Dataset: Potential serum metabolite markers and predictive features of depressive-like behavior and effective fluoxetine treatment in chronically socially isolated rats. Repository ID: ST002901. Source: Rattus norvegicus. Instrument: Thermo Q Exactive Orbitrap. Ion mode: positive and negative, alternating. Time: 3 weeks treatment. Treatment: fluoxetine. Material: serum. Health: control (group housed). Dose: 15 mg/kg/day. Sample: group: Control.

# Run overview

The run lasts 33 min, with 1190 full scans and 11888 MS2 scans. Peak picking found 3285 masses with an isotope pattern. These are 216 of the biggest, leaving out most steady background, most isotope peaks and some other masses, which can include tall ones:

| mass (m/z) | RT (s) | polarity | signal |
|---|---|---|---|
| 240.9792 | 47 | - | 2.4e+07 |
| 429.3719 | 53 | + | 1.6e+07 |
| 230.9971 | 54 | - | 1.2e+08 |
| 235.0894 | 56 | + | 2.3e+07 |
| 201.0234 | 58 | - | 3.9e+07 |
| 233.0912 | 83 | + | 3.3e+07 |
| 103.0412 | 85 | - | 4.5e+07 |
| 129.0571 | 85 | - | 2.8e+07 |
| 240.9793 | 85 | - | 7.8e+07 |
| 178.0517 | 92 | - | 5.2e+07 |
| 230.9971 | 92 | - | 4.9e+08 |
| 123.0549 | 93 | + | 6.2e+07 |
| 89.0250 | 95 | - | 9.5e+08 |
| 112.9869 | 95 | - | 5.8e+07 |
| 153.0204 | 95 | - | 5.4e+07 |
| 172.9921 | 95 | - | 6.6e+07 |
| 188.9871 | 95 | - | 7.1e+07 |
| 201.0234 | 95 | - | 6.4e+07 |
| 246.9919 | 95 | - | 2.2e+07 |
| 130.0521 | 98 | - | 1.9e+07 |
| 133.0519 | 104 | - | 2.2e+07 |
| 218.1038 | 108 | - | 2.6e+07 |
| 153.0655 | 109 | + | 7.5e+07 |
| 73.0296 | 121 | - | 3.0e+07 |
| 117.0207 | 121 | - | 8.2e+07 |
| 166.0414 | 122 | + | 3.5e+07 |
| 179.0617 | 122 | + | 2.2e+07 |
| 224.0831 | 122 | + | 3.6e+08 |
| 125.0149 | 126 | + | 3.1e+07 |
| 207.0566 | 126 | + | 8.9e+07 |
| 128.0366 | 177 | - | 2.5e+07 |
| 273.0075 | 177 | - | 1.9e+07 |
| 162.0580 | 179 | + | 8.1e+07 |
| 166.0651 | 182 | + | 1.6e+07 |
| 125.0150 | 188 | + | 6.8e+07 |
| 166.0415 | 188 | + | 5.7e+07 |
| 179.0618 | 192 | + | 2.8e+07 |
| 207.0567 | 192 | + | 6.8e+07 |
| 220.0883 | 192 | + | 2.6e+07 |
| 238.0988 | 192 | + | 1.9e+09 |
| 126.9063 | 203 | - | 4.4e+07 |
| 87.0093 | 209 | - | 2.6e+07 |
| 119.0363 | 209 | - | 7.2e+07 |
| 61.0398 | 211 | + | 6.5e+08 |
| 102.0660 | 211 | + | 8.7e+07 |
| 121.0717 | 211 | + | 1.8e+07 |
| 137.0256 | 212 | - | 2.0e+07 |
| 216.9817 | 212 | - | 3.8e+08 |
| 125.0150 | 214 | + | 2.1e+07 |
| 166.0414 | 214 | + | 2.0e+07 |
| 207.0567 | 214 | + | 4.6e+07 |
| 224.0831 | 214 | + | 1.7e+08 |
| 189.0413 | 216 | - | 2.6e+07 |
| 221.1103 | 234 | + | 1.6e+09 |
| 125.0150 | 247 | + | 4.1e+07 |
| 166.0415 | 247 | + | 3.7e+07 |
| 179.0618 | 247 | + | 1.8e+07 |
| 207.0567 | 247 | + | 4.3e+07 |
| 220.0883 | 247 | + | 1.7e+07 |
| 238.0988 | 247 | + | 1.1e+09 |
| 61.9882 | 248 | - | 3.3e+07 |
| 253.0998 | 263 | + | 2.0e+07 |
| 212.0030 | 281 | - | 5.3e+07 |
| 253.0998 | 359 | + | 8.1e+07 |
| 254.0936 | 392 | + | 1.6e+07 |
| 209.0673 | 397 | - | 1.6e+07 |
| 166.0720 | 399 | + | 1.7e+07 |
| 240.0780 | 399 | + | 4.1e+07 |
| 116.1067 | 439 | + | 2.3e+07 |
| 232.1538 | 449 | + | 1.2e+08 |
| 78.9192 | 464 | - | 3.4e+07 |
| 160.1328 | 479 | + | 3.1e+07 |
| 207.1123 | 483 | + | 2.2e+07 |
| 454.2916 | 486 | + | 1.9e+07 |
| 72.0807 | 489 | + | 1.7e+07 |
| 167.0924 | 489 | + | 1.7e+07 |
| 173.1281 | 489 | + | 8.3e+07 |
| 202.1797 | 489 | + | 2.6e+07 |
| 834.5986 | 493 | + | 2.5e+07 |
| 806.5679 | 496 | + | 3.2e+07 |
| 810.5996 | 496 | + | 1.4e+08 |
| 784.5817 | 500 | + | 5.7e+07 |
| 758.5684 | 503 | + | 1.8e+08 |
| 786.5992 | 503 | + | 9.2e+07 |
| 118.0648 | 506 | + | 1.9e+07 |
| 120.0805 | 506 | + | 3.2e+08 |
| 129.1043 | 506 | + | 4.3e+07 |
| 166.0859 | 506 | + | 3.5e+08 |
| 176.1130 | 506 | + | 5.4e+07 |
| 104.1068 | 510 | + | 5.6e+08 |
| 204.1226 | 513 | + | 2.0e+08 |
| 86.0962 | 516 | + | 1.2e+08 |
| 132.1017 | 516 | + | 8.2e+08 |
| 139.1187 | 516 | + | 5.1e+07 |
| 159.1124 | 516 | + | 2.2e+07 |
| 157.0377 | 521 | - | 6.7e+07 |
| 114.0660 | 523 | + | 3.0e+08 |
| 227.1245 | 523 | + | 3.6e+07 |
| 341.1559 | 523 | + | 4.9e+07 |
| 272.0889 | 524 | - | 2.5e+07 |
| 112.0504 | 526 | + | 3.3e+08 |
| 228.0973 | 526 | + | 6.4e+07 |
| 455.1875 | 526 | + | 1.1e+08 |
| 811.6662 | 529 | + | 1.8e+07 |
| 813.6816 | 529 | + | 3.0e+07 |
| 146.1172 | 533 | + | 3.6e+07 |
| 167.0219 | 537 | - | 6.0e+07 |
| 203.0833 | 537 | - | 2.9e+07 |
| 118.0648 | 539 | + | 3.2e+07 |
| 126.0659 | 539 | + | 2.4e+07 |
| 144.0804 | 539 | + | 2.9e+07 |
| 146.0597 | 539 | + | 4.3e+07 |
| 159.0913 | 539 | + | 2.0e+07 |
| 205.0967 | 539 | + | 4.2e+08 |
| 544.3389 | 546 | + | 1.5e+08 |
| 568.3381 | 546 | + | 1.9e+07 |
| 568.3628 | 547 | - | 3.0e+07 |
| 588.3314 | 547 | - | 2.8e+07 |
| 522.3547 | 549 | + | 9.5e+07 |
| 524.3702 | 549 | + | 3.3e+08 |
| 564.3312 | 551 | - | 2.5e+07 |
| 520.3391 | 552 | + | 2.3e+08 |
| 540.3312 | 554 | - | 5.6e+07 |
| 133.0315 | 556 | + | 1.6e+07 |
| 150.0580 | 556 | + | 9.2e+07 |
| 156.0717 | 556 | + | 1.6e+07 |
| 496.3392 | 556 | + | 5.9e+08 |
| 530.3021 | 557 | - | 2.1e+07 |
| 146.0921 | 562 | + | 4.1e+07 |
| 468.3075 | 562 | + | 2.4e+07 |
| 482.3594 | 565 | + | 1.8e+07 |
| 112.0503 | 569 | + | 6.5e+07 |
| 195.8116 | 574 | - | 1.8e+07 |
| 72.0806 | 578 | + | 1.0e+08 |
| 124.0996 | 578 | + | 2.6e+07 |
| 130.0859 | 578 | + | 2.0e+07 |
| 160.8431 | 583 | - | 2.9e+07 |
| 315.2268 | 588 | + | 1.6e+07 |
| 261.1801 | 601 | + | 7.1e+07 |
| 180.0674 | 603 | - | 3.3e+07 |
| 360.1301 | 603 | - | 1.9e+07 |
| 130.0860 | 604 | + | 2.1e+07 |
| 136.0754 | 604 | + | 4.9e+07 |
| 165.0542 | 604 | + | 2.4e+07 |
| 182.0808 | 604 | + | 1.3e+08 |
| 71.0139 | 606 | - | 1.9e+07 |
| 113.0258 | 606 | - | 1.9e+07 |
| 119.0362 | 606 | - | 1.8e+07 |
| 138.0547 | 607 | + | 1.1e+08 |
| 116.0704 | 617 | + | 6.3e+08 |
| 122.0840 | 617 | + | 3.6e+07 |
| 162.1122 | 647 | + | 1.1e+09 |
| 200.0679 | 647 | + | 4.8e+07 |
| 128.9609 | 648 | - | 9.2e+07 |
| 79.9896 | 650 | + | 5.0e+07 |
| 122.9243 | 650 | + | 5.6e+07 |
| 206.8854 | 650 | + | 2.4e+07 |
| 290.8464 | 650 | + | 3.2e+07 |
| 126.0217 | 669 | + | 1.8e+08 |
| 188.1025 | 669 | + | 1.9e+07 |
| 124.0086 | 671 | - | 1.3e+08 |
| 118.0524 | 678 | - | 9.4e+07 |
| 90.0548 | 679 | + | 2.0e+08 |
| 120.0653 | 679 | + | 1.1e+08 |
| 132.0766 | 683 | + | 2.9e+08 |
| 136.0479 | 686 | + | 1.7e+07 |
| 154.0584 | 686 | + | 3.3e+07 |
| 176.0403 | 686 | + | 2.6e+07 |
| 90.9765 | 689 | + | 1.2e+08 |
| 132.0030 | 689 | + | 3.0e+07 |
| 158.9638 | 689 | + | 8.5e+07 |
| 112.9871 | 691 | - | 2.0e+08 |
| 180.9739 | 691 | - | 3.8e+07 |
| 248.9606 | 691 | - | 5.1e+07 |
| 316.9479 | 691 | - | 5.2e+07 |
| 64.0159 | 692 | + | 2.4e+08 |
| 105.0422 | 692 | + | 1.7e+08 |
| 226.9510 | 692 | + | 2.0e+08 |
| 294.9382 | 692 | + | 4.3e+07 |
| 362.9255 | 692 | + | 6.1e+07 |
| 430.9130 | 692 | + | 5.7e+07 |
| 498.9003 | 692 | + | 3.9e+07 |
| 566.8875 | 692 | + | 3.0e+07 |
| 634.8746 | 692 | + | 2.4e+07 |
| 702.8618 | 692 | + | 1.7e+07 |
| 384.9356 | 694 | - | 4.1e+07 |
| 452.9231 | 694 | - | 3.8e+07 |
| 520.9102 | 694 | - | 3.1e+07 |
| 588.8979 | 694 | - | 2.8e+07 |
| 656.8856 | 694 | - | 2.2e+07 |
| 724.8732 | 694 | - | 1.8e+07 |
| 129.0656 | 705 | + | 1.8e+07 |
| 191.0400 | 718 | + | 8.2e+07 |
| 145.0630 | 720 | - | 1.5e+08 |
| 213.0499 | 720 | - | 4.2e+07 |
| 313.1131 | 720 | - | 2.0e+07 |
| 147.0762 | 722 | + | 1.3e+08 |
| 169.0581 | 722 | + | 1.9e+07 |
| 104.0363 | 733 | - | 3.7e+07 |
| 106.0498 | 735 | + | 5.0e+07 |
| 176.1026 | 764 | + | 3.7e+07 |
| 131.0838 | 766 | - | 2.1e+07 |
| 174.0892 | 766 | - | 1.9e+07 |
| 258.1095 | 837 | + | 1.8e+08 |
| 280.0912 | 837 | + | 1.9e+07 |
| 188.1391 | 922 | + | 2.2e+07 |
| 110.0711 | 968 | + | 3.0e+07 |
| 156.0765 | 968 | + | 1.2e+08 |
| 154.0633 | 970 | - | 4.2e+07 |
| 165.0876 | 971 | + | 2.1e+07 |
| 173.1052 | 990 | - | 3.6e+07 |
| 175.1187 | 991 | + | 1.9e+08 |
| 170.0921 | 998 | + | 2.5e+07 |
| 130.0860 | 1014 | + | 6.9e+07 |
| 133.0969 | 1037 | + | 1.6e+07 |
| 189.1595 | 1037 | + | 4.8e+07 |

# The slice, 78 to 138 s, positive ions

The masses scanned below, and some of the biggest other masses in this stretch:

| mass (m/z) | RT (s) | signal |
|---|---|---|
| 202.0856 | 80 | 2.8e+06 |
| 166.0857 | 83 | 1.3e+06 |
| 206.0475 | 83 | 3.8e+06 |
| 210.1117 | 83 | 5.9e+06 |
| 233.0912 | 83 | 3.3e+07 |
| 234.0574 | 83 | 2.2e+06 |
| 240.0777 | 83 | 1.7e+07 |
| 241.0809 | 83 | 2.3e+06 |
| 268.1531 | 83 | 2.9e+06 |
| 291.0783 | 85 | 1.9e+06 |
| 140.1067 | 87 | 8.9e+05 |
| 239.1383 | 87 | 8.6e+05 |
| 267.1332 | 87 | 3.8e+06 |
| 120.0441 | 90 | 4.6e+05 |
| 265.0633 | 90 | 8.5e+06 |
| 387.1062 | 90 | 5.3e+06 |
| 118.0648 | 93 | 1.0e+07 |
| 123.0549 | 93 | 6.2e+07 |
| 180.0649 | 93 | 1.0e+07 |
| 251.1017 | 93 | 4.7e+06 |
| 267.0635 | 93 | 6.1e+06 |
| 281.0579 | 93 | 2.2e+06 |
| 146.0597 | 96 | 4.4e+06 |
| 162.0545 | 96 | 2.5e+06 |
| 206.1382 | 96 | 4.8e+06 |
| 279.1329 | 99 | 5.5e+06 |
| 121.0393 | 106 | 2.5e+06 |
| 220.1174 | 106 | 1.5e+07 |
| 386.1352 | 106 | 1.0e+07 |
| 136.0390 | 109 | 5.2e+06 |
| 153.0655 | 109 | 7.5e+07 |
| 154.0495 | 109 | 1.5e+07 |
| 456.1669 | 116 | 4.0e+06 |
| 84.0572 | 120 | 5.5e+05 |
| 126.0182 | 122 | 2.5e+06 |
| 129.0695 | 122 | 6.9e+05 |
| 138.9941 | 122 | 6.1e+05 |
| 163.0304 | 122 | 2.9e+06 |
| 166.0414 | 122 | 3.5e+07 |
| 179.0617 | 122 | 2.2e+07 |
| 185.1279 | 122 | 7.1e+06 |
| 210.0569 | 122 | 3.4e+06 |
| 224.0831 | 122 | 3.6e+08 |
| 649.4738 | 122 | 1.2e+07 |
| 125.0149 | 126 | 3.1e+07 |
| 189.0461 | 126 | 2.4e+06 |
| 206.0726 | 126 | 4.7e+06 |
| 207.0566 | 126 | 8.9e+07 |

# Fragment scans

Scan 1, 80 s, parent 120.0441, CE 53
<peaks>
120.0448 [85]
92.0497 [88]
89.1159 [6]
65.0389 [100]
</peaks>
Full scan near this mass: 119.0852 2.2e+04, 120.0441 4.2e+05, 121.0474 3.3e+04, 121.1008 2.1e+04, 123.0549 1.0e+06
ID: C7H6NO+; most likely C7H5NO as [M+H]+. No structure assigned. Confidence 0.85.
Possible structures for C7H5NO [M+H]+ (probability): Benzoxazole, c1ccc2ocnc2c1: 33% | Anthranil, c1ccc2nocc2c1: 12% | 2-Hydroxybenzonitrile, N#Cc1ccccc1O: 8% | not listed: 47%
Peak assignments: m/z 65.0389 C5H5+ loss of C2HNO | m/z 92.0497 C6H6N+ loss of CO | m/z 120.0448 precursor

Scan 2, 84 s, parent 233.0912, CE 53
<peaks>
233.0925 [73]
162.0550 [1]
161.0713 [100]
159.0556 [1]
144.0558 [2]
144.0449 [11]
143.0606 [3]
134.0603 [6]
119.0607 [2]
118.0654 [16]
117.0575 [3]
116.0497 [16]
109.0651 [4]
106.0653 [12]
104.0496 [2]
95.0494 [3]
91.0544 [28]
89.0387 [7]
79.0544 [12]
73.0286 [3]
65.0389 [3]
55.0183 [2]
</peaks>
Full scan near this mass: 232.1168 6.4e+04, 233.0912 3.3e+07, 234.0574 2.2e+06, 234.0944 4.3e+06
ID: C12H13N2O3+; most likely C12H12N2O3 as [M+H]+. No structure assigned. Confidence 1.00. Class: Diazanaphthalenes.
Possible structures for C12H12N2O3 [M+H]+ (probability): 3-(8-methyl-4-oxoquinazolin-3-yl)propanoic acid, Cc1cccc2c(=O)n(CCC(=O)O)cnc12: 44% | 3-(6-methyl-4-oxoquinazolin-3-yl)propanoic acid, Cc1ccc2ncn(CCC(=O)O)c(=O)c2c1: 6% | 3-(5-methyl-4-oxoquinazolin-3-yl)propanoic acid, Cc1cccc2ncn(CCC(=O)O)c(=O)c12: 4% | not listed: 46%
Peak assignments: m/z 79.0544 C6H7+ | m/z 89.0387 C7H5+ | m/z 91.0544 C7H7+ | m/z 106.0653 C7H8N+ | m/z 116.0497 C8H6N+ | m/z 118.0654 C8H8N+ | m/z 134.0603 C8H8NO+ loss of C4H5NO2 | m/z 144.0449 C9H6NO+ loss of C3H7NO2 | m/z 161.0713 C9H9N2O+ loss of C3H4O2 | m/z 233.0925 precursor

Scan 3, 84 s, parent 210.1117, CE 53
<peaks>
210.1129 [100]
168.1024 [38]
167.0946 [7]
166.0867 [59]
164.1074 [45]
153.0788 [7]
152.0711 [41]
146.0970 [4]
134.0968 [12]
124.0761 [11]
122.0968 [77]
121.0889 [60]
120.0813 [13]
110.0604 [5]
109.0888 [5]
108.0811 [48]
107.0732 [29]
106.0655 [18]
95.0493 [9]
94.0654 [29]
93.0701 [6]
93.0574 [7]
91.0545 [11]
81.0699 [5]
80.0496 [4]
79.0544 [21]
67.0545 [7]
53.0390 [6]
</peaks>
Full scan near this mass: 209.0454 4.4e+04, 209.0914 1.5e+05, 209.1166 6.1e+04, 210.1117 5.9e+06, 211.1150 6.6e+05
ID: C11H16NO3+; most likely C11H15NO3 as [M+H]+. No structure assigned. Confidence 0.76. Class: Carboxylic acids and derivatives.
Peak assignments: m/z 53.0390 C4H5+ | m/z 67.0545 C5H7+ | m/z 79.0544 C6H7+ | m/z 80.0496 C5H6N+ | m/z 81.0699 C6H9+ | m/z 91.0545 C7H7+ | m/z 93.0701 C7H9+ | m/z 94.0654 C6H8N+ | m/z 95.0493 C6H7O+ | m/z 106.0655 C7H8N+ | m/z 107.0732 C7H9N+• | m/z 108.0811 C7H10N+ | m/z 110.0604 C6H8NO+ | m/z 120.0813 C8H10N+ loss of C3H6O3 | m/z 121.0889 C8H11N+• | m/z 122.0968 C8H12N+ loss of C3H4O3 | m/z 124.0761 C7H10NO+ loss of C4H6O2 | m/z 134.0968 C9H12N+ loss of C2H4O3 | m/z 146.0970 C10H12N+ loss of CH2O2 + H2O | m/z 152.0711 C8H10NO2+ loss of C3H6O | m/z 164.1074 C10H14NO+ loss of CH2O2 | m/z 166.0867 C9H12NO2+ loss of C2H4O | m/z 168.1024 C9H14NO2+ loss of C2H2O | m/z 210.1129 precursor

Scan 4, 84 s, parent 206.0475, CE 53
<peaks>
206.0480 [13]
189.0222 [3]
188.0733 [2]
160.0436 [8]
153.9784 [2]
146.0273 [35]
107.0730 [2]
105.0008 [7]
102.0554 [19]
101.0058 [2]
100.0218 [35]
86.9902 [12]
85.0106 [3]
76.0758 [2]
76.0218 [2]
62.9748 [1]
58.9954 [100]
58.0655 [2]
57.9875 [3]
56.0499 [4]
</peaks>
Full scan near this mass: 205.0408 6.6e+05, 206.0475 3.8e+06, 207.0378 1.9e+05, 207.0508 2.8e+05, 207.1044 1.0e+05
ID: Ion formula C7H12NO4S+; adduct and structure open. Confidence 1.00. Class: Carboxylic acids and derivatives.
Peak assignments: m/z 56.0499 C3H6N+ | m/z 58.9954 C2H3S+ | m/z 86.9902 C3H3OS+ | m/z 100.0218 C4H6NS+ | m/z 102.0554 C4H8NO2+ | m/z 105.0008 C3H5O2S+ | m/z 146.0273 C5H8NO2S+ loss of C2H4O2 | m/z 160.0436 C6H10NO2S+ loss of CH2O2 | m/z 206.0480 precursor

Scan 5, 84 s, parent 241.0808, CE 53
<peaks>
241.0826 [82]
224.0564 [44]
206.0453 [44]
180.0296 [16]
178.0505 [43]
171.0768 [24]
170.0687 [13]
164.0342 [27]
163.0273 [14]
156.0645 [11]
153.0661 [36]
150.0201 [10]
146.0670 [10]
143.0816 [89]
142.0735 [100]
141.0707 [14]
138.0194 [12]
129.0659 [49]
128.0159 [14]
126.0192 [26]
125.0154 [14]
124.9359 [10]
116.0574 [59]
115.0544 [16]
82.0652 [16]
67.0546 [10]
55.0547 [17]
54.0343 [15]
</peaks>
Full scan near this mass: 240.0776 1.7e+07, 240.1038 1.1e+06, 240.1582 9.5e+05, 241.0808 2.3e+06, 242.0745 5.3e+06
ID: Ion formula C12H15ClNO2+; adduct and structure open. The selected precursor is its M+1 isotope peak.

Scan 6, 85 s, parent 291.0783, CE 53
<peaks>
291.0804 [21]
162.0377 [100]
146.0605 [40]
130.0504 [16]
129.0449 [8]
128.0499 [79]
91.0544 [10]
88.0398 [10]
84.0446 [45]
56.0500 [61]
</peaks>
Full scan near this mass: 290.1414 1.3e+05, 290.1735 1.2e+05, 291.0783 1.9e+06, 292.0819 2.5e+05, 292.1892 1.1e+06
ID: Precursor loses C5H7NO3 to 162.0377. Formula candidates: C14H15N2O3S+, score 0.42. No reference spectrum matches.

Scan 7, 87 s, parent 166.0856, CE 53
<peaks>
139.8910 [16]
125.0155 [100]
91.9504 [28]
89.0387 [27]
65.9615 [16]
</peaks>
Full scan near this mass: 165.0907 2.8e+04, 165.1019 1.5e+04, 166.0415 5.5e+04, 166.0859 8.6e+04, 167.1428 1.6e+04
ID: Tentative composition C9H12NO2+. Much of the strong signal is not assigned to this ion. The spectrum may be mixed.

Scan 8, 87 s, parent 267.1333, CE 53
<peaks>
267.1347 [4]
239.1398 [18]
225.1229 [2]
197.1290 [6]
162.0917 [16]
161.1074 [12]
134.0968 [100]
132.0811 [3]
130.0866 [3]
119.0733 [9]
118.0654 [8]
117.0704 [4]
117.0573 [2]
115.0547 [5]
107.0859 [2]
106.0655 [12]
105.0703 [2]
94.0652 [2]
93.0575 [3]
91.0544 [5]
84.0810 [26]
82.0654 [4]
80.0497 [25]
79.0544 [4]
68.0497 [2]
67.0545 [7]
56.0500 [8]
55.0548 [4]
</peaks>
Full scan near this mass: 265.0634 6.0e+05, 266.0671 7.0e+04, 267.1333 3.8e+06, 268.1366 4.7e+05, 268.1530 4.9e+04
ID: C13H19N2O4+; most likely C13H18N2O4 as [M+H]+. No structure assigned. Confidence 0.90. Class: Carboxylic acids and derivatives.
Possible structures for C13H18N2O4 [M+H]+ (probability): CC(=O)NC(CCCCn1cccc1C=O)C(=O)O (in silico): 22% | not listed: 78%
Peak assignments: m/z 55.0548 C4H7+ | m/z 56.0500 C3H6N+ | m/z 67.0545 C5H7+ | m/z 79.0544 C6H7+ | m/z 80.0497 C5H6N+ | m/z 82.0654 C5H8N+ | m/z 84.0810 C5H10N+ | m/z 91.0544 C7H7+ | m/z 106.0655 C7H8N+ | m/z 115.0547 C9H7+ | m/z 117.0704 C9H9+ | m/z 118.0654 C8H8N+ | m/z 134.0968 C9H12N+ | m/z 161.1074 C10H13N2+ | m/z 162.0917 C10H12NO+ | m/z 197.1290 C10H17N2O2+ loss of C3H2O2 | m/z 239.1398 C12H19N2O3+ loss of CO | m/z 267.1347 precursor

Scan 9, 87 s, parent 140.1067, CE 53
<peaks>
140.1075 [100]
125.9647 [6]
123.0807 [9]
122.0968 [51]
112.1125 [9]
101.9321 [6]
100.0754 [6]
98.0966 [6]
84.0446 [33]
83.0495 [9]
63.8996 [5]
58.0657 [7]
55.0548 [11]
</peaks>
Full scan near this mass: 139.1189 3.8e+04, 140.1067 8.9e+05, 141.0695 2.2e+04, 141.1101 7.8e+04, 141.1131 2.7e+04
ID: Ion formula C8H14NO+; adduct and structure open. Confidence 1.00.
Peak assignments: m/z 55.0548 C4H7+ loss of C4H7NO | m/z 58.0657 C3H8N+ loss of C5H6O | m/z 83.0495 C5H7O+ loss of C3H7N | m/z 84.0446 C4H6NO+ loss of C4H8 | m/z 98.0966 C6H12N+ loss of C2H2O | m/z 100.0754 C5H10NO+ loss of C3H4 | m/z 112.1125 C7H14N+ loss of CO | m/z 122.0968 C8H12N+ loss of H2O | m/z 123.0807 C8H11O+ loss of NH3 | m/z 140.1075 precursor

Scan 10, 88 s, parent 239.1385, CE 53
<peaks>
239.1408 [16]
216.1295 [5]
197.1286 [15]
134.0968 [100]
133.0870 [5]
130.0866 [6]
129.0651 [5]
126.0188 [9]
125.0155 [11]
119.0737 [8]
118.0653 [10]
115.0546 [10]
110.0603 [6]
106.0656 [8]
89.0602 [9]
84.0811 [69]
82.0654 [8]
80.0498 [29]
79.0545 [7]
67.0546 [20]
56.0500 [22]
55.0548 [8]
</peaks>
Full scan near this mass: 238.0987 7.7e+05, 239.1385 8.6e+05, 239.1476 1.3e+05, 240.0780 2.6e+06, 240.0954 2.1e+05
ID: C12H19N2O3+; most likely C12H18N2O3 as [M+H]+. No structure assigned. Confidence 0.95. Class: Carboxylic acids and derivatives.
Possible structures for C12H18N2O3 [M+H]+ (probability): CC(=O)NC(CCCCn1cccc1)C(=O)O (in silico): 22% | not listed: 78%
Peak assignments: m/z 55.0548 C4H7+ | m/z 56.0500 C3H6N+ | m/z 67.0546 C5H7+ | m/z 79.0545 C6H7+ | m/z 80.0498 C5H6N+ | m/z 82.0654 C5H8N+ | m/z 84.0811 C5H10N+ | m/z 106.0656 C7H8N+ | m/z 110.0603 C6H8NO+ | m/z 115.0546 C9H7+ | m/z 118.0653 C8H8N+ | m/z 126.0188 C5H4NO3+ | m/z 130.0866 C6H12NO2+ | m/z 134.0968 C9H12N+ | m/z 197.1286 C10H17N2O2+ loss of C2H2O | m/z 239.1408 precursor

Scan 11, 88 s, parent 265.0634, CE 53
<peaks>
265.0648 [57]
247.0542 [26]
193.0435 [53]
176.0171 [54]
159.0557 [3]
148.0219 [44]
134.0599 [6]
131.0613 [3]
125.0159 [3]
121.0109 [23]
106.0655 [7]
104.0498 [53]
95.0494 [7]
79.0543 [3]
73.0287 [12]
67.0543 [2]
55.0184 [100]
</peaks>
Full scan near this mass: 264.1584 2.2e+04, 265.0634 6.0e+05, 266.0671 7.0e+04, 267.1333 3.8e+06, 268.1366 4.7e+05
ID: C12H13N2O3S+; most likely C12H12N2O3S as [M+H]+. No structure assigned. Confidence 0.93. Class: Diazanaphthalenes.
Peak assignments: m/z 55.0184 C3H3O+ | m/z 73.0287 C3H5O2+ | m/z 95.0494 C6H7O+ | m/z 104.0498 C7H6N+ | m/z 106.0655 C7H8N+ | m/z 121.0109 C7H5S+ | m/z 134.0599 C8H8NO+ | m/z 148.0219 C8H6NS+ | m/z 176.0171 C9H6NOS+ loss of C3H7NO2 | m/z 193.0435 C9H9N2OS+ loss of C3H4O2 | m/z 247.0542 C12H11N2O2S+ loss of H2O | m/z 265.0648 precursor

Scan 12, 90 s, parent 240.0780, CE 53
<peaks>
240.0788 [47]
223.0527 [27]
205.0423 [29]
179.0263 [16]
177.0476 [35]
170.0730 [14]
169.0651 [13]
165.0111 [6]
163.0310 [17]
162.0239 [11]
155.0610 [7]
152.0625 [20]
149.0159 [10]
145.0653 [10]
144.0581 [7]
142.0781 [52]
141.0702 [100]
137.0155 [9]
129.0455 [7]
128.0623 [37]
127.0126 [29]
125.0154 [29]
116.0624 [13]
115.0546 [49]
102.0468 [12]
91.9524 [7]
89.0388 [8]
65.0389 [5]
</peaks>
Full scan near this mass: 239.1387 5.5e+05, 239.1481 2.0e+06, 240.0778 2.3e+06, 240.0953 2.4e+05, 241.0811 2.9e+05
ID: Ion formula C12H15ClNO2+; adduct and structure open. Confidence 0.99. Class: Benzene and substituted derivatives.
Peak assignments: m/z 65.0389 C5H5+ | m/z 89.0388 C7H5+ | m/z 102.0468 C8H6+• | m/z 115.0546 C9H7+ | m/z 116.0624 C9H8+• | m/z 125.0154 C7H6Cl+ | m/z 128.0623 C10H8+• | m/z 137.0155 C8H6Cl+ | m/z 141.0702 C11H9+ | m/z 142.0781 C11H10+• | m/z 144.0581 C7H11ClN+ loss of C5H4O2 | m/z 145.0653 C10H9O+ loss of C2H6ClNO | m/z 149.0159 C9H6Cl+ loss of C3H9NO2 | m/z 152.0625 C12H8+• | m/z 162.0239 C10H7Cl+• | m/z 163.0310 C10H8Cl+ loss of C2H7NO2 | m/z 165.0111 C9H6ClO+ loss of C3H9NO | m/z 169.0651 C9H12ClN+• | m/z 170.0730 C9H13ClN+ loss of C3H2O2 | m/z 177.0476 C11H10Cl+ loss of CH5NO2 | m/z 179.0263 C10H8ClO+ loss of C2H7NO | m/z 205.0423 C12H10ClO+ loss of H2O + NH3 | m/z 223.0527 C12H12ClO2+ loss of NH3 | m/z 240.0788 precursor

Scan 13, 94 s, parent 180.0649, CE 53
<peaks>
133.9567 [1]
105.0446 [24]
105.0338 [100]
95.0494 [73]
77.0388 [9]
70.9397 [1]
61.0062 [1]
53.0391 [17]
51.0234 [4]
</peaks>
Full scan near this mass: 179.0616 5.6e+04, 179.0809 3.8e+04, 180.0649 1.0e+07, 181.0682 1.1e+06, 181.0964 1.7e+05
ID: Hippuric acid, C9H9NO3, [M+H]+, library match (level 2). SMILES O=C(O)CNC(=O)c1ccccc1. Compound class: Benzenoids / Benzene and substituted derivatives.
Peak assignments: m/z 51.0234 C4H3+ | m/z 77.0388 C6H5+ phenyl | m/z 95.0494 C6H7O+ loss of C3H3NO2 | m/z 105.0338 C7H5O+ benzoyl

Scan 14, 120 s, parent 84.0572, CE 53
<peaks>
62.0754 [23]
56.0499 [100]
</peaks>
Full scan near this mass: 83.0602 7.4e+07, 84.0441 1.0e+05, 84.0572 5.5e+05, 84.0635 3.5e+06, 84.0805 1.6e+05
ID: C3H6N3+; most likely C3H5N3 as [M+H]+. No structure assigned. The spectrum may be mixed.

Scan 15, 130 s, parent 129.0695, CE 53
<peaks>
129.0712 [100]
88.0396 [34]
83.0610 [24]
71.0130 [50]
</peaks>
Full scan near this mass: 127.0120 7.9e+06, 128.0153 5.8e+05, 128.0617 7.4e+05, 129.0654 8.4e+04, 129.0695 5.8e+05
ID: Tentative composition C10H9+. A better scan would help confirm this.

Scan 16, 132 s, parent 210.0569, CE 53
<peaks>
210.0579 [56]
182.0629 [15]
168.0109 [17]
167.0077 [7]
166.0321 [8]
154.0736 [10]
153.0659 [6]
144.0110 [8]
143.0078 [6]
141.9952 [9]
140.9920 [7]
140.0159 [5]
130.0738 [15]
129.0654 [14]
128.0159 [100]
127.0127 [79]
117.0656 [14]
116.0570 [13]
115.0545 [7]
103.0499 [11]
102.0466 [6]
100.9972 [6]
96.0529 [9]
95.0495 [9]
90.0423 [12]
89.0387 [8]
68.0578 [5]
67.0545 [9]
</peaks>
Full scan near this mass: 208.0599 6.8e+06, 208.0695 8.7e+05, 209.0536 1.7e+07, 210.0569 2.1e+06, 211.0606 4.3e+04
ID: Reads as iron adduct ion (FeC9H16NO+). Confidence 0.92.

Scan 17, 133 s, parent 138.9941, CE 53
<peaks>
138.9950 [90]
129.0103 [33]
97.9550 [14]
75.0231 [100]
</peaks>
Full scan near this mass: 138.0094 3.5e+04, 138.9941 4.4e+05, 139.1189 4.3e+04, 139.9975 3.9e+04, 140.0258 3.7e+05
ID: C7H4ClO+; most likely C7H5ClO2 as [M+H-H2O]+. No structure assigned. A better scan would help confirm this. Confidence 0.81.
Possible structures for C7H5ClO2 [M+H-H2O]+ (probability): 2-Chlorobenzoic acid, O=C(O)c1ccccc1Cl: 35% | 4-Chlorobenzoic acid, O=C(O)c1ccc(Cl)cc1: 11% | not listed: 54%

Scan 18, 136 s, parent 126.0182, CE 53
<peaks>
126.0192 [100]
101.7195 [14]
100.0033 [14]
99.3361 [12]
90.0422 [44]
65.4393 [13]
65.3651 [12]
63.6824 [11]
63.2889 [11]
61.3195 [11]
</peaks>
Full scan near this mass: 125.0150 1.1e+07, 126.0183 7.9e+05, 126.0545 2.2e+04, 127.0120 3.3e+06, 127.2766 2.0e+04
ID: Tentative composition C7H6Cl+. The selected precursor is its M+1 isotope peak.

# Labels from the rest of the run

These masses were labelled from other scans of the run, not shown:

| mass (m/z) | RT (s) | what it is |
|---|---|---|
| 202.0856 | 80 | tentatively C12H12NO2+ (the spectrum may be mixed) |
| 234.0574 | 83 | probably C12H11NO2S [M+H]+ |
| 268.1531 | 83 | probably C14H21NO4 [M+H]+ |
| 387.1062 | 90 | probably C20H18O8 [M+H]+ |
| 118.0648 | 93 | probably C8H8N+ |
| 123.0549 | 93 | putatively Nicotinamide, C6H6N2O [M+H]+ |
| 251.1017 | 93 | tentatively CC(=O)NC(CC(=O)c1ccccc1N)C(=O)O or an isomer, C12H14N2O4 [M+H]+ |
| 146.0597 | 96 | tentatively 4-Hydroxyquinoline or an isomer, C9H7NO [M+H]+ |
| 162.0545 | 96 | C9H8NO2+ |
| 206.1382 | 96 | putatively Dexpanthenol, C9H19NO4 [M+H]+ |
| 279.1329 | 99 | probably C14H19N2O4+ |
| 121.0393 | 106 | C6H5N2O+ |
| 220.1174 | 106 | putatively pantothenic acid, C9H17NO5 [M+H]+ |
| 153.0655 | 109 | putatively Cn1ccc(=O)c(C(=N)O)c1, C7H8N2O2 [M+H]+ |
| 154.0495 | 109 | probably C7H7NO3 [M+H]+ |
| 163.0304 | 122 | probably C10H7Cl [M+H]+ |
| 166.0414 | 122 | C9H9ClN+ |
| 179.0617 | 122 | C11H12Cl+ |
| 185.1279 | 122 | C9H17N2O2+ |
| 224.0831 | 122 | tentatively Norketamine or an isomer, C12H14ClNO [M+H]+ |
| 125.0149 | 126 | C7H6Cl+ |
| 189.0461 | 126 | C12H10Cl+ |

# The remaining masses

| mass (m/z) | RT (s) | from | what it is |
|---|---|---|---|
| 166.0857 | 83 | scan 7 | tentatively C9H12NO2+ (the spectrum may be mixed) |
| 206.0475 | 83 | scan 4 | C7H12NO4S+ |
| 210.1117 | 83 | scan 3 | probably C11H15NO3 [M+H]+ |
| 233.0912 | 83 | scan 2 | probably C12H12N2O3 [M+H]+ |
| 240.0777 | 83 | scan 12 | C12H15ClNO2+ |
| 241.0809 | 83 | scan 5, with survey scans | probably an isotope peak of 240.0777 |
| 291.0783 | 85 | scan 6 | not assigned |
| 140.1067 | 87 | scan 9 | C8H14NO+ |
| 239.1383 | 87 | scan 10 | probably C12H18N2O3 [M+H]+ |
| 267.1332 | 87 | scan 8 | probably C13H18N2O4 [M+H]+ |
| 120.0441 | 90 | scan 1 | probably C7H5NO [M+H]+ |
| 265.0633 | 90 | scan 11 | probably C12H12N2O3S [M+H]+ |
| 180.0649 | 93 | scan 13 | putatively Hippuric acid, C9H9NO3 [M+H]+ |
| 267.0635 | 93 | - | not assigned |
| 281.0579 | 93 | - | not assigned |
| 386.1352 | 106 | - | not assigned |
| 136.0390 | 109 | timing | probably [M+H-H2O]+ of the molecule that gives 154.0495 (C7H7NO3) |
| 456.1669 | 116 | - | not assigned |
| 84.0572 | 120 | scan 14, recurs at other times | probably C3H5N3 [M+H]+ (the spectrum may be mixed) (perhaps background, or a peak's tail) |
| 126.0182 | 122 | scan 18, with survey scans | probably an isotope peak of 125.0149 |
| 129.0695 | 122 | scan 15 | tentatively C10H9+ |
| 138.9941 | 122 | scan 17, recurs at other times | probably C7H5ClO2 [M+H-H2O]+ (perhaps background, or a peak's tail) |
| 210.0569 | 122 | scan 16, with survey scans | probably an isotope peak of 207.0566 |
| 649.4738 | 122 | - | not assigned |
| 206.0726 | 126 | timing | probably [M+H-H2O]+ of the molecule that gives 224.0831 (tentatively Norketamine or an isomer) |
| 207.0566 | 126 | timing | probably [M+H-NH3]+ of the molecule that gives 224.0831 (tentatively Norketamine or an isomer) |

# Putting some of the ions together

- At 109 s, 2 masses probably come from one molecule, C7H7NO3: 154.0495 [M+H]+ and 136.0390 [M+H-H2O]+.
- At 122 s, 3 masses probably come from one molecule, tentatively Norketamine or an isomer (C12H14ClNO): 224.0831 [M+H]+, 206.0726 [M+H-H2O]+ and 207.0566 [M+H-NH3]+.